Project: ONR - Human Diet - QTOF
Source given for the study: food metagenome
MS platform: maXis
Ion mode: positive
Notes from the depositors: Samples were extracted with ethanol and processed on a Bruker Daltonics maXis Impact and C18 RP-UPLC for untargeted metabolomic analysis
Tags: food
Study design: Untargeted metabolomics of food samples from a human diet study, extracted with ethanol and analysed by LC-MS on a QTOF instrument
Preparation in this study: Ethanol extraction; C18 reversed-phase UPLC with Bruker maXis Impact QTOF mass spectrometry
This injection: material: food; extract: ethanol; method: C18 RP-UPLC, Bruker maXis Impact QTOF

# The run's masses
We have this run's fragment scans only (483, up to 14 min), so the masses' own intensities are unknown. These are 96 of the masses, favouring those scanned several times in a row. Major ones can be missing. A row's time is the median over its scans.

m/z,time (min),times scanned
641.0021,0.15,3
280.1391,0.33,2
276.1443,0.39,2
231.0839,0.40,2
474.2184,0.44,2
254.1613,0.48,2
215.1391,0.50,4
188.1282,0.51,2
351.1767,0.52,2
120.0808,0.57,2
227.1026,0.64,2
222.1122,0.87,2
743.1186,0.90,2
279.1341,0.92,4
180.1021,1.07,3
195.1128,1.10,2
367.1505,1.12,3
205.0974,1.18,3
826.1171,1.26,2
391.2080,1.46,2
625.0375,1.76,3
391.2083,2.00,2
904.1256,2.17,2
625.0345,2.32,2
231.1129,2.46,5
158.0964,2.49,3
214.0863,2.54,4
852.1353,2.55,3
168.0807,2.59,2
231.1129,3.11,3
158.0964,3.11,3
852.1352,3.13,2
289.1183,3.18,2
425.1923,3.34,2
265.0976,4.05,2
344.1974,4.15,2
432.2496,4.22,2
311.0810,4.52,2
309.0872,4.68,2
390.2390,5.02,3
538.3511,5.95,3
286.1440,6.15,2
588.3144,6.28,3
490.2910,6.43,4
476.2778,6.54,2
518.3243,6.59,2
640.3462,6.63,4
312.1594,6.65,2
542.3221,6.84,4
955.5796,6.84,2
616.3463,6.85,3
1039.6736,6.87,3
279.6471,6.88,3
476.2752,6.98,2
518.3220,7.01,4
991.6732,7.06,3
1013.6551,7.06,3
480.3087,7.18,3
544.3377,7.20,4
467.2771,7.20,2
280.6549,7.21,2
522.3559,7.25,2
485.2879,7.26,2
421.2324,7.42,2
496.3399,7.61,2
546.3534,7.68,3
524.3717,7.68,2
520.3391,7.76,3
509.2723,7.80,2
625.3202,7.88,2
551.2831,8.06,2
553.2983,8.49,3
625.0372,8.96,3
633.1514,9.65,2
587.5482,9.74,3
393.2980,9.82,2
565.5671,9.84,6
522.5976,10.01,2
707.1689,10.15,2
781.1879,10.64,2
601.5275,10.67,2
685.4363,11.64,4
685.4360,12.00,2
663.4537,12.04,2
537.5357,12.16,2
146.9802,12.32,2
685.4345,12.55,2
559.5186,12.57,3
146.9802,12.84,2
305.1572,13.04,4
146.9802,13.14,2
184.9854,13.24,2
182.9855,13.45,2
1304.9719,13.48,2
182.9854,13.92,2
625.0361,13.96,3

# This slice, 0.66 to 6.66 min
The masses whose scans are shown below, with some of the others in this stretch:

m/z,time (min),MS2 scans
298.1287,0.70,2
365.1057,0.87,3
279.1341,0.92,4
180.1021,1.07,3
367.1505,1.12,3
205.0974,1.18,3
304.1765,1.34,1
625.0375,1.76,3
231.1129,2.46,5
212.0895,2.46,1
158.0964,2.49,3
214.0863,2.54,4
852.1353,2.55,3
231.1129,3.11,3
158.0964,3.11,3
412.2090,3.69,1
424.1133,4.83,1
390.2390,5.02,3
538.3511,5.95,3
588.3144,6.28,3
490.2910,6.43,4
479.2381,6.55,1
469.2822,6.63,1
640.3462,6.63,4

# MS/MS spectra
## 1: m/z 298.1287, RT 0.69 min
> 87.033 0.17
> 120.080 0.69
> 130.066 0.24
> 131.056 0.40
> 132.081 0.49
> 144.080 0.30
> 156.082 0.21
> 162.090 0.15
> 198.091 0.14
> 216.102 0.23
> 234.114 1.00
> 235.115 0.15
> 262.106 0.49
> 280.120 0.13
Neutral losses: CH2O2 + H2O to 234.114. By mass alone: 144.080 C10H10N+, 132.081 C9H10N+, 120.080 C8H10N+. Often a marker: 120.080 (phenylalanine immonium); isomers are possible. No confident formula. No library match.

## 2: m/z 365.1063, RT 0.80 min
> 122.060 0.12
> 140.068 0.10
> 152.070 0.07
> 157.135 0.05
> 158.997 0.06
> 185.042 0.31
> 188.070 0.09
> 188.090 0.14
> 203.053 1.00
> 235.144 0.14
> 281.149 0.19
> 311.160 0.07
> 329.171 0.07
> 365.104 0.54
Best ion formula, uncertain: C12H22NaO11+. Estimated probability 0.84.
Peak formulas, by exact mass:
- 365.104: C12H22NaO11+ (precursor)
- 203.053: C6H12NaO6+ loss of C6H10O5
- 185.042: C6H10NaO5+ loss of C6H12O6

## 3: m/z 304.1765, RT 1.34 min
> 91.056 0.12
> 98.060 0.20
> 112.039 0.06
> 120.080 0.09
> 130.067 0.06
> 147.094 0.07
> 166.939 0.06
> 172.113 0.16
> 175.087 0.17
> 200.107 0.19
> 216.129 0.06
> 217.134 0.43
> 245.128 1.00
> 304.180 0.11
[M+H]+ of C15H21N5O2; a weak lead is N=C(N)NCCCC1NC(=O)C(Cc2ccccc2)NC1=O or something close to it. Estimated probability 0.58. Likely class: Carboxylic acids and derivatives.
Peak formulas, by exact mass:
- 245.128: C14H17N2O2+ loss of CH5N3
- 217.134: C13H17N2O+ loss of C2H5N3O
- 200.107: C13H14NO+ loss of C2H8N4O
- 175.087: C10H11N2O+ loss of C5H11N3O
- 120.080: C8H10N+ loss of C7H12N4O2
- 112.039: C5H6NO2+ loss of C10H16N4
- 98.060: C5H8NO+

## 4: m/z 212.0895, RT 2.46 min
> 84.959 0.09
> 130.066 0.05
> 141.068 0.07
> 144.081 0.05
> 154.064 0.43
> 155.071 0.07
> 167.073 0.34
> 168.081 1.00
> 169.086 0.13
No confident formula. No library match.

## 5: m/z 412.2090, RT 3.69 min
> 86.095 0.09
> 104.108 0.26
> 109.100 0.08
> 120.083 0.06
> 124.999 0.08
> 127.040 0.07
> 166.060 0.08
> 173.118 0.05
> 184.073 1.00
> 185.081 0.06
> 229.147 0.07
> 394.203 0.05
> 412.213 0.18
A weak lead: LPC 9:1;O, C17H34NO8P, [M+H]+. Estimated probability 0.73.
Peak formulas, by exact mass:
- 412.213: C17H35NO8P+ (precursor)
- 185.081: C9H13O4+
- 184.073: C5H15NO4P+
- 173.118: C9H17O3+
- 127.040: C6H7O3+
- 109.100: C8H13+
- 104.108: C5H14NO+

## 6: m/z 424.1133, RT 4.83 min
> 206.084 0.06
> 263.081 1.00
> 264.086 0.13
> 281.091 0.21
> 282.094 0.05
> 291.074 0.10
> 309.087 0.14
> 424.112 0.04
Ion C21H18N3O7+, likely [M+H]+ of C21H17N3O7; structure open. Estimated probability 0.84.
Candidates for C21H17N3O7 [M+H]+, with the chance of each:
- O=C(O)CC(NC(=O)c1cc2c([nH]c3ccccc32)c(-c2ccc(CO)o2)n1)C(=O)O (in silico) (0.17)
- something else (0.83)
Peak formulas, by exact mass:
- 424.112: C21H18N3O7+ (precursor)
- 309.087: C17H13N2O4+ loss of C4H5NO3
- 291.074: C14H13NO6+•
- 281.091: C16H13N2O3+ loss of C5H5NO4
- 263.081: C16H11N2O2+ loss of C5H7NO5

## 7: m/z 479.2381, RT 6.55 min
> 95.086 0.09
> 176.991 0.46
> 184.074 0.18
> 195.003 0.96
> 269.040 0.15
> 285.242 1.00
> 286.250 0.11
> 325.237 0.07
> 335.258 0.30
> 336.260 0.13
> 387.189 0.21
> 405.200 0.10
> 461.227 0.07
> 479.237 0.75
Probably LPG 14:0, C20H41O9P, as [M+Na]+. Estimated probability 0.87.
Peak formulas, by exact mass:
- 479.237: C20H41NaO9P+ (precursor)
- 461.227: C20H39NaO8P+ loss of H2O
- 405.200: C17H35NaO7P+ loss of C3H6O2
- 325.237: C19H33O4+
- 285.242: C17H33O3+ loss of C3H8NaO6P
- 269.040: C6H15NaO8P+
- 195.003: C3H9NaO6P+
- 95.086: C7H11+

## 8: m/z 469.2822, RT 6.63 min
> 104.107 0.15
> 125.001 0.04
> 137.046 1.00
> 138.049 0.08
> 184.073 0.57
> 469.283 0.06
By mass alone: 137.046 C5H5N4O+, 104.107 C5H14NO+. Often a marker: 104.107 (choline); isomers are possible. No confident formula. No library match.

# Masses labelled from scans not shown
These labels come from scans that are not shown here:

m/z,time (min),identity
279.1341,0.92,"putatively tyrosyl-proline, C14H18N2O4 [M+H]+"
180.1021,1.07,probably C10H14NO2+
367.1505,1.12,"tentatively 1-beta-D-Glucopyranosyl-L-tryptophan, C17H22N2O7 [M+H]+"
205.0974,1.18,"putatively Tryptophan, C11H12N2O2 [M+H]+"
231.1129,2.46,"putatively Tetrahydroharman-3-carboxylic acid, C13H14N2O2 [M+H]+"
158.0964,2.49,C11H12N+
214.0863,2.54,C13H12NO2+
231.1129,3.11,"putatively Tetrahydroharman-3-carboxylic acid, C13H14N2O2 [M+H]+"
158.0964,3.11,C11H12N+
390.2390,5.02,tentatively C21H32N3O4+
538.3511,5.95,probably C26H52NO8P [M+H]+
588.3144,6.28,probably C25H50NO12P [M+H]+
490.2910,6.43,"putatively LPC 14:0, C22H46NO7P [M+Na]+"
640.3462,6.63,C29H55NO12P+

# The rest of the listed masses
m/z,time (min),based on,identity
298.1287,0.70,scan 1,no label
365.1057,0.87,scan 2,tentatively C12H22NaO11+
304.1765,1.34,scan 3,"tentatively N=C(N)NCCCC1NC(=O)C(Cc2ccccc2)NC1=O or an isomer, C15H21N5O2 [M+H]+"
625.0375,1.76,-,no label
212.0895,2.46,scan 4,no label
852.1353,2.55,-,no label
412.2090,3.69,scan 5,"tentatively LPC 9:1;O, C17H34NO8P [M+H]+"
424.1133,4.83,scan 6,probably C21H17N3O7 [M+H]+
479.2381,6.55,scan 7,"likely LPG 14:0, C20H41O9P [M+Na]+"
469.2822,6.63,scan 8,no label